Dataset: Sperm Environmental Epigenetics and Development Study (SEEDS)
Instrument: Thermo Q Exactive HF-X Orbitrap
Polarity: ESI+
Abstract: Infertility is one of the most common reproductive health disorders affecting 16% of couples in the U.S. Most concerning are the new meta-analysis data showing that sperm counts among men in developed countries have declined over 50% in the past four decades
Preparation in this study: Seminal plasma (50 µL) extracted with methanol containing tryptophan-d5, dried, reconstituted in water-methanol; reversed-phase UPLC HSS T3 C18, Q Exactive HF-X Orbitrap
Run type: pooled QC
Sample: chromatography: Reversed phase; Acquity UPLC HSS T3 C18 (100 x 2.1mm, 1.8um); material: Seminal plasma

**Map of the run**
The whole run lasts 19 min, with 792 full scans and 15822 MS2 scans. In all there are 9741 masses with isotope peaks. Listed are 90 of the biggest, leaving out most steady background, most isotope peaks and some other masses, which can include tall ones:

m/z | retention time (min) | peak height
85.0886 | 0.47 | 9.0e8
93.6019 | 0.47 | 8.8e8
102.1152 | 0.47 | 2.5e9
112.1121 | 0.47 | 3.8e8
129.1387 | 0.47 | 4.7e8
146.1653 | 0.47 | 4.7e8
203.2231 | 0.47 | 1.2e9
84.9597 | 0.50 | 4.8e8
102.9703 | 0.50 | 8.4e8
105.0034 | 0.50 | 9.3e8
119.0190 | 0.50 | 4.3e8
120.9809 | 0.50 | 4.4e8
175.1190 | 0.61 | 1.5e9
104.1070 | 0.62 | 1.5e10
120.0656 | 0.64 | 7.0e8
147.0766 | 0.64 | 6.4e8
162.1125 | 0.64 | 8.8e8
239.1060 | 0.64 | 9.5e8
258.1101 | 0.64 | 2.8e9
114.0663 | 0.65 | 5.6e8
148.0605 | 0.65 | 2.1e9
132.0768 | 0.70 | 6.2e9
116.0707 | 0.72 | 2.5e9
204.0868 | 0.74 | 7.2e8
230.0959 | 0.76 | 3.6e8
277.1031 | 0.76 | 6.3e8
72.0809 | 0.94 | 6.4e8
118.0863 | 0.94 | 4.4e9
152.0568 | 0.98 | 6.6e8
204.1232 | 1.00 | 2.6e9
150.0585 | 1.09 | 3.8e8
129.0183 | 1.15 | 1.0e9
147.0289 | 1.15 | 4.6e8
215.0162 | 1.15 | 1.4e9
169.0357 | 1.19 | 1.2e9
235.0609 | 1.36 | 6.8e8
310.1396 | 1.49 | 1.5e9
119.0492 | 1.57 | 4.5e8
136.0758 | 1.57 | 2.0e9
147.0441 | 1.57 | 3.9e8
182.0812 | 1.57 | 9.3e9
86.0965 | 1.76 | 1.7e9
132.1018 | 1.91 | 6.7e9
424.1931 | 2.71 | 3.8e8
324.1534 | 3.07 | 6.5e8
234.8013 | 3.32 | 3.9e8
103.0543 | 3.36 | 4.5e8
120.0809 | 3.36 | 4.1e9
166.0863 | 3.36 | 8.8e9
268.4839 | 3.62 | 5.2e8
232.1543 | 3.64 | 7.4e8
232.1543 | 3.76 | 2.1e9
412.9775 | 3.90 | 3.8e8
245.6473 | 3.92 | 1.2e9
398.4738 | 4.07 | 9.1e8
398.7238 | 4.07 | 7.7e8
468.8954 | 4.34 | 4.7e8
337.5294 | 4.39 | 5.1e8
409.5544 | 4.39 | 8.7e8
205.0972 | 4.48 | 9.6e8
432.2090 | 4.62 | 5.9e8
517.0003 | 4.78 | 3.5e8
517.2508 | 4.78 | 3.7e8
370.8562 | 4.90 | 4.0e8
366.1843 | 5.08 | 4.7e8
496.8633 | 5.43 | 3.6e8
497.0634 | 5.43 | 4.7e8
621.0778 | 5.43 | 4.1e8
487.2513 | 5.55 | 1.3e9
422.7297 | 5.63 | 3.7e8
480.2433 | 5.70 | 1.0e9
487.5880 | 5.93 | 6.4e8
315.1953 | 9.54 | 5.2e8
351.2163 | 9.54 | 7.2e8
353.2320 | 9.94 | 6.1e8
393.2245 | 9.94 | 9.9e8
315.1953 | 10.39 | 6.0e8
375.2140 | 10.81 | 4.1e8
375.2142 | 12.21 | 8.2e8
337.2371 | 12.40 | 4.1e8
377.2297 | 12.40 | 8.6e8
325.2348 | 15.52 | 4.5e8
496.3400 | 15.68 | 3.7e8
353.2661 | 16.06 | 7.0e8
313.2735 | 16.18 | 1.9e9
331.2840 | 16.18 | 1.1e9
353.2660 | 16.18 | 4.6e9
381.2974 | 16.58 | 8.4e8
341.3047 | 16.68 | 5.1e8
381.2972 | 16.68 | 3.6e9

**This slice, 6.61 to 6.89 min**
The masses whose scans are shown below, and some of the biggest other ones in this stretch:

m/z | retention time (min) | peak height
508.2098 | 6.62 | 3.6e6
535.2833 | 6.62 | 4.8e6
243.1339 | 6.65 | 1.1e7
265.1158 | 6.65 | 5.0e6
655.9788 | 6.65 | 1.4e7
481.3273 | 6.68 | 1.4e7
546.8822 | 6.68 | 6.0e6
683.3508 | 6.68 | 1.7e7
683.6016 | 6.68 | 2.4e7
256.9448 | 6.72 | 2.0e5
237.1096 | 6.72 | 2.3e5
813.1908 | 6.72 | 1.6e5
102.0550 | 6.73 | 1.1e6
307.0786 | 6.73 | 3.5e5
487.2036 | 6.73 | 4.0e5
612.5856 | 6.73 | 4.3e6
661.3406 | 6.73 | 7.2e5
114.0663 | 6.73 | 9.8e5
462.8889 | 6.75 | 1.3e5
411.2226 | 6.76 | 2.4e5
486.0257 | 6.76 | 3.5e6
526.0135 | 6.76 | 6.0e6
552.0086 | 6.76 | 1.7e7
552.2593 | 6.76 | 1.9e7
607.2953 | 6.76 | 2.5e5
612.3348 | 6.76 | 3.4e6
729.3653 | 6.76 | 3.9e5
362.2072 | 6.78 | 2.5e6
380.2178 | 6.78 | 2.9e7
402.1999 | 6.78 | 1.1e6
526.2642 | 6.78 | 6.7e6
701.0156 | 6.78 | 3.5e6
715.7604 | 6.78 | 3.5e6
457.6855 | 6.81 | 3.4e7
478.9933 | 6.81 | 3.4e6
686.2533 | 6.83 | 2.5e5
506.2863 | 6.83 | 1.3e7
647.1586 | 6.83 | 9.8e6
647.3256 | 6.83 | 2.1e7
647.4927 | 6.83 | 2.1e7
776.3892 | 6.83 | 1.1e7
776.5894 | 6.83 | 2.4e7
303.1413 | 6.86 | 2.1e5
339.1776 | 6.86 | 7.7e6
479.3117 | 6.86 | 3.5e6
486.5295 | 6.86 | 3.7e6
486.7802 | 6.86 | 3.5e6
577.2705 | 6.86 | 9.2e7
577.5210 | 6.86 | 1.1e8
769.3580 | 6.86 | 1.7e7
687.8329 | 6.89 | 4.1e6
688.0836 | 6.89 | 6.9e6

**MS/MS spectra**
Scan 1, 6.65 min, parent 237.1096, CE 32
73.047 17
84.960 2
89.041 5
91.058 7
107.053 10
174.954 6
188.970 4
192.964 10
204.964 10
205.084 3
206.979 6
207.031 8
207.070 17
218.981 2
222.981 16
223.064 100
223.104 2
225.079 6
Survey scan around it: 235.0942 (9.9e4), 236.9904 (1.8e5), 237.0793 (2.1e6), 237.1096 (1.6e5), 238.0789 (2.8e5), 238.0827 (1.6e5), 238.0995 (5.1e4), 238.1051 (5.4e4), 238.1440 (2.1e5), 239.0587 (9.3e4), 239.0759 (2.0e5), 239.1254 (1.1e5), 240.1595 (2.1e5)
Reads as siloxane background ion. The spectrum may be mixed.

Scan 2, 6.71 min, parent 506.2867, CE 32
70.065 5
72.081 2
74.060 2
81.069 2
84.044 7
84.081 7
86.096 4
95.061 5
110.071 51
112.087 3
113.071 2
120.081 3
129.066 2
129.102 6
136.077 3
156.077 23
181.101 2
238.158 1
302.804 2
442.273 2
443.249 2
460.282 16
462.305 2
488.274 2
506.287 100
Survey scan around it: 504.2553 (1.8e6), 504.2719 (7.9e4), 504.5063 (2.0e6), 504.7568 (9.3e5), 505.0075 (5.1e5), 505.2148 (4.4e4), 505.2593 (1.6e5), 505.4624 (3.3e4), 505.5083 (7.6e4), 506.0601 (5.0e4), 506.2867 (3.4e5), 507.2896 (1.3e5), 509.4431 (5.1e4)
Tentative composition C26H40N3O7+.
Assigned peaks:
  70.065: C4H8N+
  84.044: C4H6NO+
  84.081: C5H10N+
  86.096: C5H12N+
  95.061: C5H7N2+
  110.071: C5H8N3+
  112.087: C5H10N3+
  120.081: C8H10N+
  129.102: C6H13N2O+
  136.077: C8H10NO+
  156.077: C6H10N3O2+
  460.282: C25H38N3O5+ (CH2O2 lost)
  506.287: C26H40N3O7+ precursor

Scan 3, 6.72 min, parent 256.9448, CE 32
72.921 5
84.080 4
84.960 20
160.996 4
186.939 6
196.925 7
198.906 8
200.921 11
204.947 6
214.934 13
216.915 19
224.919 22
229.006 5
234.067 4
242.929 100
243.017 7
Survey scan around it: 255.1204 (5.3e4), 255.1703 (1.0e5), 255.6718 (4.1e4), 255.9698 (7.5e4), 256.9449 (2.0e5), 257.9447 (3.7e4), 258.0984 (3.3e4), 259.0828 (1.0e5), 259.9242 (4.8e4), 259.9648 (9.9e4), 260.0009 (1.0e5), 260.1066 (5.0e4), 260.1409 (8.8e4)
Reads as inorganic or metal-containing ion.

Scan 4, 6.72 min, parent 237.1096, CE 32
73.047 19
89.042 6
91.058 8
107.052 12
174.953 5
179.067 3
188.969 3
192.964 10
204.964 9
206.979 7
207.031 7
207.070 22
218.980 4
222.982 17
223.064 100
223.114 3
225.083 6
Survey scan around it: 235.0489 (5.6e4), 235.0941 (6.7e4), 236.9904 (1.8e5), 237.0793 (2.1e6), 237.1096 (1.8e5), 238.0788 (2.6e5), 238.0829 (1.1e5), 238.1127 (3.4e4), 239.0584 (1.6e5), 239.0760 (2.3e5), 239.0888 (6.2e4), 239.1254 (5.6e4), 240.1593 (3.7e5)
Reads as siloxane background ion. The spectrum may be mixed.

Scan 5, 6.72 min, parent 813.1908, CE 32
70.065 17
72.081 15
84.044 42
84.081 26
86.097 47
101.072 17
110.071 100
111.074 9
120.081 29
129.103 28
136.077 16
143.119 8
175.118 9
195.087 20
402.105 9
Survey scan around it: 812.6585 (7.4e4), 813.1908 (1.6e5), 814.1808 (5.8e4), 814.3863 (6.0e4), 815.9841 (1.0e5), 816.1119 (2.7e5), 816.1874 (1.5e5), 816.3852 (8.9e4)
Small ions: 129.103 C6H13N2O+, 120.081 C8H10N+, 110.071 C5H8N3+, 101.072 C4H9N2O+, 86.097 C5H12N+, 84.081 C5H10N+, 84.044 C4H6NO+, 72.081 C4H10N+, 70.065 C4H8N+. Commonly read as 120.081 (phenylalanine immonium), 110.071 (histidine immonium), 86.097 (leucine or isoleucine immonium), though other structures fit. No confident formula. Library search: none.

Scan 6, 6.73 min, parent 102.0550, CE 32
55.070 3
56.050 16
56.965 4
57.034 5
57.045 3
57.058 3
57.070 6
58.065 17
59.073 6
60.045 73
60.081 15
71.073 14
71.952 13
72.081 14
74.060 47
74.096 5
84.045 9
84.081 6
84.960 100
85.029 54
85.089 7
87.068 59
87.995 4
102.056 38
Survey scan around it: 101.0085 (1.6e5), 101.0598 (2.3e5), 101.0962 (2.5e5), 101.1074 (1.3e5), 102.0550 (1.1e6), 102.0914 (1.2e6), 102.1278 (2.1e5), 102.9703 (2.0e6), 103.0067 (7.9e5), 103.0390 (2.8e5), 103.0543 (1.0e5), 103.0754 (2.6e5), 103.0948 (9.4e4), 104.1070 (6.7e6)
The ion is C4H8NO2+. The spectrum may be mixed.

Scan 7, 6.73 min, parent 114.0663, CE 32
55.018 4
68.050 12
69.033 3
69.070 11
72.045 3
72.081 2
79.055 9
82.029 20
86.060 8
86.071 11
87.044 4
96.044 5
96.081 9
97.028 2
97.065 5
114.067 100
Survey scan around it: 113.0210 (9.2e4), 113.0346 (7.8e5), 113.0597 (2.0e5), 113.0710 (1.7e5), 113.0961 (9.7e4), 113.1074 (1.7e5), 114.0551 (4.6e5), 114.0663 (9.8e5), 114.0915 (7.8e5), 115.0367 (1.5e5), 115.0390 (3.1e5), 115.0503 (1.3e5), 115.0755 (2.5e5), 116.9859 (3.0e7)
The ion is C4H8N3O+. The spectrum may be mixed.

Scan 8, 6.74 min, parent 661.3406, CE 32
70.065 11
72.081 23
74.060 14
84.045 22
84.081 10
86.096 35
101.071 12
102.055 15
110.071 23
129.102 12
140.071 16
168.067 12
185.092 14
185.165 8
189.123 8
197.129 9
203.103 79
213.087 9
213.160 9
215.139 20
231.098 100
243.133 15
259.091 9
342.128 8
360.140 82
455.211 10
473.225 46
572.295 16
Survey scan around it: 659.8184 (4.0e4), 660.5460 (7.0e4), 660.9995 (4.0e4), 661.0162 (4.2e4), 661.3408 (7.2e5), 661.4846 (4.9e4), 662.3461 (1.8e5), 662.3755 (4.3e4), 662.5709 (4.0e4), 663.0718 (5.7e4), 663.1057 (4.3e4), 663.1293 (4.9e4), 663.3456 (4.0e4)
[M+H]+ of C28H48N6O12; a weak lead is CCC(C)C(NC(=O)C(CCC(=O)O)NC(=O)C(CCC(=O)O)NC(=O)C(NC(=O)C(N)C(C)C)C(C)O)C(=O)NC(C)C(=O)O or something close to it. Class: Carboxylic acids and derivatives.
Structure candidates for C28H48N6O12 [M+H]+, most likely first:
  CC(C)CC(NC(=O)C(CCC(=O)O)NC(=O)C(CCC(=O)O)NC(=O)C(N)C(C)O)C(=O)NC(C(=O)NC(C)C(=O)O)C(C)C (in silico), p=4%
  CCC(C)C(NC(=O)C(CCC(=O)O)NC(=O)C(CCC(=O)O)NC(=O)C(NC(=O)C(N)C(C)C)C(C)O)C(=O)NC(C)C(=O)O, p=4%
  CCC(C)C(NC(=O)C(CCC(=O)O)NC(=O)C(CCC(=O)O)NC(=O)C(N)C(C)O)C(=O)NC(C(=O)NC(C)C(=O)O)C(C)C (in silico), p=3%
  none of these, p=89%
Assigned peaks:
  70.065: C4H8N+
  72.081: C4H10N+
  74.060: C3H8NO+
  84.045: C4H6NO+
  84.081: C5H10N+
  86.096: C5H12N+
  101.071: C4H9N2O+
  102.055: C4H8NO2+
  110.071: C5H8N3+
  129.102: C6H13N2O+
  140.071: C7H10NO2+
  185.092: C8H13N2O3+
  185.165: C10H21N2O+
  197.129: C10H17N2O2+
  203.103: C8H15N2O4+
  213.087: C9H13N2O4+
  213.160: C11H21N2O2+
  215.139: C10H19N2O3+
  231.098: C9H15N2O5+
  360.140: C14H22N3O8+
  455.211: C15H31N6O10+
  473.225: C20H33N4O9+

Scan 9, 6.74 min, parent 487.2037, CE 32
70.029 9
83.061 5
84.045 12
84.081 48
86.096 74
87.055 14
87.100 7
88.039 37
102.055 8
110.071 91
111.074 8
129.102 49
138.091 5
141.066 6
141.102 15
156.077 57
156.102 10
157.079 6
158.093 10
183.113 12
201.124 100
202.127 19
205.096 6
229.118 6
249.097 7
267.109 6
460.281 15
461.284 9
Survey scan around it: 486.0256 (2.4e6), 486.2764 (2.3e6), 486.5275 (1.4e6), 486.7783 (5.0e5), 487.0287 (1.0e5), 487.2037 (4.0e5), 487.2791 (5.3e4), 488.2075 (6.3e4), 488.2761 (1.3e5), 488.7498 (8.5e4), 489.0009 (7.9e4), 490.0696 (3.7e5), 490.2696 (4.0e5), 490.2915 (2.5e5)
Likely formula C20H30N4O10 ([M+H]+, ion C20H31N4O10+). A better scan would help confirm this. The spectrum may be mixed.
Assigned peaks:
  70.029: C3H4NO+
  83.061: C4H7N2+
  84.045: C4H6NO+
  84.081: C5H10N+
  86.096: C5H12N+
  87.055: C3H7N2O+
  88.039: C3H6NO2+
  102.055: C4H8NO2+
  110.071: C5H8N3+
  129.102: C6H13N2O+
  138.091: C8H12NO+
  141.066: C6H9N2O2+
  141.102: C7H13N2O+
  156.077: C6H10N3O2+
  156.102: C8H14NO2+
  158.093: C6H12N3O2+
  183.113: C9H15N2O2+
  201.124: C9H17N2O3+
  229.118: C10H17N2O4+
  249.097: C10H17O7+

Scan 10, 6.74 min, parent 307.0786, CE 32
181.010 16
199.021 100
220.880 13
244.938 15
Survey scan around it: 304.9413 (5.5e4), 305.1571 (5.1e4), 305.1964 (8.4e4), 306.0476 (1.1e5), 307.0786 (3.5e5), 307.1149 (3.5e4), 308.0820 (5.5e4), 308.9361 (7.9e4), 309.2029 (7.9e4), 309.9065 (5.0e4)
[M+Na]+ of C13H16O7; a weak lead is P-cresol glucuronide, Cc1ccc(OC2OC(C(=O)O)C(O)C(O)C2O)cc1 or something close to it. Class: Organooxygen compounds.
Assigned peaks:
  181.010: C6H6NaO5+
  199.021: C6H8NaO6+

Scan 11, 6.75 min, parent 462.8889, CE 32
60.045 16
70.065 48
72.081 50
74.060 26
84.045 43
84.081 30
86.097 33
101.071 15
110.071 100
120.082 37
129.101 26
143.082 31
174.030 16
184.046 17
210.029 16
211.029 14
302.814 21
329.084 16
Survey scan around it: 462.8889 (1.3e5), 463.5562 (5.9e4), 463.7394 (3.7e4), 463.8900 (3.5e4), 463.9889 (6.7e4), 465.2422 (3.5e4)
Small ions: 143.082 C6H11N2O2+, 110.071 C5H8N3+, 101.071 C4H9N2O+, 86.097 C5H12N+, 84.081 C5H10N+, 84.045 C4H6NO+, 74.060 C3H8NO+, 72.081 C4H10N+, 70.065 C4H8N+, 60.045 C2H6NO+. Commonly read as 110.071 (histidine immonium), 86.097 (leucine or isoleucine immonium), 84.081 (lysine or pipecolate immonium), though other structures fit. No confident formula. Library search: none.

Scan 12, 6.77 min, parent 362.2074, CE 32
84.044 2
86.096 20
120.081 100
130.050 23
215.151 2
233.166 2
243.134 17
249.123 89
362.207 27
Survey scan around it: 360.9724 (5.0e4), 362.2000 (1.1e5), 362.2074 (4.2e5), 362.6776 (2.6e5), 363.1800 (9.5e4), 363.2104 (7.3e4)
Tentative composition C19H28N3O4+.
Assigned peaks:
  86.096: C5H12N+
  120.081: C8H10N+
  130.050: C5H8NO3+
  243.134: C11H19N2O4+
  249.123: C13H17N2O3+
  362.207: C19H28N3O4+ precursor

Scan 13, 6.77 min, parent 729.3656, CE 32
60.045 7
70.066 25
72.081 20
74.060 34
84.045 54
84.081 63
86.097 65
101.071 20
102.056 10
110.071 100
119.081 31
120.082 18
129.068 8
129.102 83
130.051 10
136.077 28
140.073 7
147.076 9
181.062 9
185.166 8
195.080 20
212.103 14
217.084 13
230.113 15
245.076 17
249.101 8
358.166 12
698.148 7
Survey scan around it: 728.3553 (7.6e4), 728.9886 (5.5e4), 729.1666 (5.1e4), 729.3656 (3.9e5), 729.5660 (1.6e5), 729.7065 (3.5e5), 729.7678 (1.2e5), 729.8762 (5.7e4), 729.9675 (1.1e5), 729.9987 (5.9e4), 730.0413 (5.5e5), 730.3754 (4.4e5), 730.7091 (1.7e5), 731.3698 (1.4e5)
Small ions: 147.076 C5H11N2O3+, 129.102 C6H13N2O+, 119.081 C4H11N2O2+, 110.071 C5H8N3+, 101.071 C4H9N2O+, 86.097 C5H12N+, 84.081 C5H10N+, 84.045 C4H6NO+, 74.060 C3H8NO+, 72.081 C4H10N+, 70.066 C4H8N+. Commonly read as 110.071 (histidine immonium), 86.097 (leucine or isoleucine immonium), 84.081 (lysine or pipecolate immonium), though other structures fit. No confident formula. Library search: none. The spectrum may be mixed.

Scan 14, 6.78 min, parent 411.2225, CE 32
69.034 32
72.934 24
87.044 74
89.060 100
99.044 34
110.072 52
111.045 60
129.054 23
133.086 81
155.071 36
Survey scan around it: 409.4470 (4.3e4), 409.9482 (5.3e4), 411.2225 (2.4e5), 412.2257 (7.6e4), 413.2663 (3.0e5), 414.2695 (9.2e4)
Formula candidates: C18H35O10+ 0.89. Top candidate: [M+H]+ of C18H34O10. Under C18H35O10+: assigned product ions: 155.071 C8H11O3+, 133.086 C6H13O3+, 129.054 C6H9O3+, 111.045 C6H7O2+, 99.044 C5H7O2+, 89.060 C4H9O2+, 87.044 C4H7O2+, 69.034 C4H5O+. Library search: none.

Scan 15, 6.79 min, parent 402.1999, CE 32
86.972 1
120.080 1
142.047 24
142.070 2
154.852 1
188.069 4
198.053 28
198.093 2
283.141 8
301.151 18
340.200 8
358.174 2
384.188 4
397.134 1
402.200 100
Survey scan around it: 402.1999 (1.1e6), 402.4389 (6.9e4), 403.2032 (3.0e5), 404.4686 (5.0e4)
Likely formula C19H29N3O5 ([M+Na]+, ion C19H29N3NaO5+). Class: Polypeptides.
Structure candidates for C19H29N3O5 [M+Na]+, most likely first:
  Leu-Phe-Thr, CC(C)CC(N)C(=O)NC(Cc1ccccc1)C(=O)NC(C(=O)O)C(C)O, p=7%
  Ile-Phe-Thr, CCC(C)C(N)C(=O)NC(Cc1ccccc1)C(=O)NC(C(=O)O)C(C)O, p=4%
  none of these, p=89%
Assigned peaks:
  142.047: C4H9NNaO3+
  188.069: C9H11NNaO2+
  198.053: C10H9NNaO2+
  283.141: C15H20N2NaO2+
  340.200: C18H27N3NaO2+ (CH2O3 lost)
  358.174: C17H25N3NaO4+ (C2H4O lost)
  384.188: C19H27N3NaO4+ (H2O lost)
  402.200: C19H29N3NaO5+ precursor

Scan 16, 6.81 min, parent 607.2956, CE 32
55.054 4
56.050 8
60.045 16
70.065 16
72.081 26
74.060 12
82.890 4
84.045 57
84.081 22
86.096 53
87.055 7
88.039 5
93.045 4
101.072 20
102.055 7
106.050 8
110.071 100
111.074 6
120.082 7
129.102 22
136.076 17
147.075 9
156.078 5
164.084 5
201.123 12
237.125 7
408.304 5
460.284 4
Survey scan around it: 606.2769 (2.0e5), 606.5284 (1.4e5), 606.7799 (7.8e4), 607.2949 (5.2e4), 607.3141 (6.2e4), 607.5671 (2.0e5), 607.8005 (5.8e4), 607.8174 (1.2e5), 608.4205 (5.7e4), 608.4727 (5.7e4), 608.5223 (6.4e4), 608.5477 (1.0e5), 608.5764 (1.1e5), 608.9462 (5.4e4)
Small ions: 136.076 C8H10NO+, 129.102 C6H13N2O+, 110.071 C5H8N3+, 106.050 C3H8NO3+, 102.055 C4H8NO2+, 101.072 C4H9N2O+, 88.039 C3H6NO2+, 87.055 C3H7N2O+, 86.096 C5H12N+, 84.081 C5H10N+, 84.045 C4H6NO+, 74.060 C3H8NO+, 72.081 C4H10N+, 70.065 C4H8N+, 60.045 C2H6NO+, 56.050 C3H6N+. Commonly read as 136.076 (tyrosine immonium), 110.071 (histidine immonium), 86.096 (leucine or isoleucine immonium), though other structures fit. No confident formula. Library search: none. The spectrum may be mixed.

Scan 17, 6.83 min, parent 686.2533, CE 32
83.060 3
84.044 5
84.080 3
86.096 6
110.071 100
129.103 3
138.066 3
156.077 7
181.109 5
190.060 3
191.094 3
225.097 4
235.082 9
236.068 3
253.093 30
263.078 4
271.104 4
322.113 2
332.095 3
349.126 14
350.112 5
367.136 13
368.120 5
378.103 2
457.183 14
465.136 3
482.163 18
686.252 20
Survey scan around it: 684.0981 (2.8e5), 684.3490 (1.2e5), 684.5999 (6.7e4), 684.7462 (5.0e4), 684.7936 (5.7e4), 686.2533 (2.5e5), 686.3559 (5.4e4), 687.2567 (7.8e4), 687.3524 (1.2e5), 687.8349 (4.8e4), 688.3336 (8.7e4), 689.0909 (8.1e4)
Likely formula C29H35N9O11 ([M+H]+, ion C29H36N9O11+). Class: Polypeptides.
Structure candidates for C29H35N9O11 [M+H]+, most likely first:
  NC(=O)CC(N)C(=O)NC(CC(=O)O)C(=O)NC(Cc1cnc[nH]1)C(=O)NC(CC(=O)O)C(=O)NC(Cc1c[nH]c2ccccc12)C(=O)O (in silico), p=11%
  none of these, p=89%
Assigned peaks:
  84.044: C4H6NO+
  86.096: C5H12N+
  110.071: C5H8N3+
  156.077: C6H10N3O2+
  181.109: C8H13N4O+
  253.093: C10H13N4O4+
  349.126: C14H17N6O5+
  482.163: C18H24N7O9+
  686.252: C29H36N9O11+ precursor

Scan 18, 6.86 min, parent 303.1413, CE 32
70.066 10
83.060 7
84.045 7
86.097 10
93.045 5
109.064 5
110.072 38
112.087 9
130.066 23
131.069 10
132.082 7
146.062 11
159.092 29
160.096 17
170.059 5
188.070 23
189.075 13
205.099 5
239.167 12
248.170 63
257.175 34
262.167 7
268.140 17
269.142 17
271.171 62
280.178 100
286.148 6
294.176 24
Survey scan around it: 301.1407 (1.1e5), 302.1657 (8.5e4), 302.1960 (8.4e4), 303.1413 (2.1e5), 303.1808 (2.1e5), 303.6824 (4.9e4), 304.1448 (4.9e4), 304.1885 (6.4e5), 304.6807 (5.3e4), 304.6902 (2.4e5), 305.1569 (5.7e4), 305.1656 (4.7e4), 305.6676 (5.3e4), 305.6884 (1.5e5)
Small ions: 112.087 C5H10N3+, 110.072 C5H8N3+, 93.045 C5H5N2+, 86.097 C5H12N+, 84.045 C4H6NO+, 83.060 C4H7N2+, 70.066 C4H8N+. Commonly read as 110.072 (histidine immonium), though other structures fit. No confident formula. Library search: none. The spectrum may be mixed.

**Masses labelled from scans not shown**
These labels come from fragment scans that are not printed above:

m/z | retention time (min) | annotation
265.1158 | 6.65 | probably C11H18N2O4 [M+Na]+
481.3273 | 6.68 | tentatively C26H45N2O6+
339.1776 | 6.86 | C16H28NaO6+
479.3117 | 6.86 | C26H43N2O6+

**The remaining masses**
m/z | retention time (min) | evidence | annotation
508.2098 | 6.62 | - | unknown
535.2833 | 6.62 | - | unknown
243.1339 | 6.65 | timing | probably [M+H]+ of the molecule that gives 265.1158 (C11H18N2O4)
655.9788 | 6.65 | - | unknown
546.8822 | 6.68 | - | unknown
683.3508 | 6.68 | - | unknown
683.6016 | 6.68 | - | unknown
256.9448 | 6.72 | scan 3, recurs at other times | probably an inorganic or metal-containing ion (perhaps background, or a peak's tail)
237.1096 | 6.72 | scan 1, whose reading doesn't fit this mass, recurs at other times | unknown (perhaps background, or a peak's tail)
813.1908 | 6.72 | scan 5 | unknown
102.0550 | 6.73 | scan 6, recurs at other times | probably C4H8NO2+ (the spectrum may be mixed) (perhaps background, or a peak's tail)
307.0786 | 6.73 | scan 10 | tentatively P-cresol glucuronide or an isomer, C13H16O7 [M+Na]+
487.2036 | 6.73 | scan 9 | probably C20H30N4O10 [M+H]+ (the spectrum may be mixed)
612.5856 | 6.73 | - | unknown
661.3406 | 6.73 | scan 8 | tentatively CCC(C)C(NC(=O)C(CCC(=O)O)NC(=O)C(CCC(=O)O)NC(=O)C(NC(=O)C(N)C(C)C)C(C)O)C(=O)NC(C)C(=O)O or an isomer, C28H48N6O12 [M+H]+
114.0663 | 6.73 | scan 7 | probably C4H8N3O+ (the spectrum may be mixed)
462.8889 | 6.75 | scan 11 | unknown
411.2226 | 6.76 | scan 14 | unknown
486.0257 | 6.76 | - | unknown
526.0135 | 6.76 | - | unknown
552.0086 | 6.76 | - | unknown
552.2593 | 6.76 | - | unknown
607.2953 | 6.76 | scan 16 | unknown
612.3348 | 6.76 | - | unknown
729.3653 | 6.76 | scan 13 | unknown
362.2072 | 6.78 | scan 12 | tentatively C19H28N3O4+
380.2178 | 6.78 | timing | probably [M+H]+ of the molecule that gives 402.1999 (C19H29N3O5)
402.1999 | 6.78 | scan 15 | probably C19H29N3O5 [M+Na]+
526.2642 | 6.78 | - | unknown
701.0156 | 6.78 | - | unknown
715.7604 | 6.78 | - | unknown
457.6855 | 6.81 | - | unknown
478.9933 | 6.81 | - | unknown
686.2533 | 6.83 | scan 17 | probably C29H35N9O11 [M+H]+
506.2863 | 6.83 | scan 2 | tentatively C26H40N3O7+
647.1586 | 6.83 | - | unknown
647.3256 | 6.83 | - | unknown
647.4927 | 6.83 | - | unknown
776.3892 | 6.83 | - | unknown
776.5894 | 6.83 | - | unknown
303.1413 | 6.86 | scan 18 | unknown
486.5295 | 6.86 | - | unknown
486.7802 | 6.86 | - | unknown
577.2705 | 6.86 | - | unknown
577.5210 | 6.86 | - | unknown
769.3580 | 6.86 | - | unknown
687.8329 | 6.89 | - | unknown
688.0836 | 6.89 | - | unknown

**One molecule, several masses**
- At 6.65 min, 2 masses probably come from one molecule, C11H18N2O4: 265.1158 [M+Na]+ and 243.1339 [M+H]+.
- At 6.78 min, 2 masses probably come from one molecule, C19H29N3O5: 402.1999 [M+Na]+ and 380.2178 [M+H]+.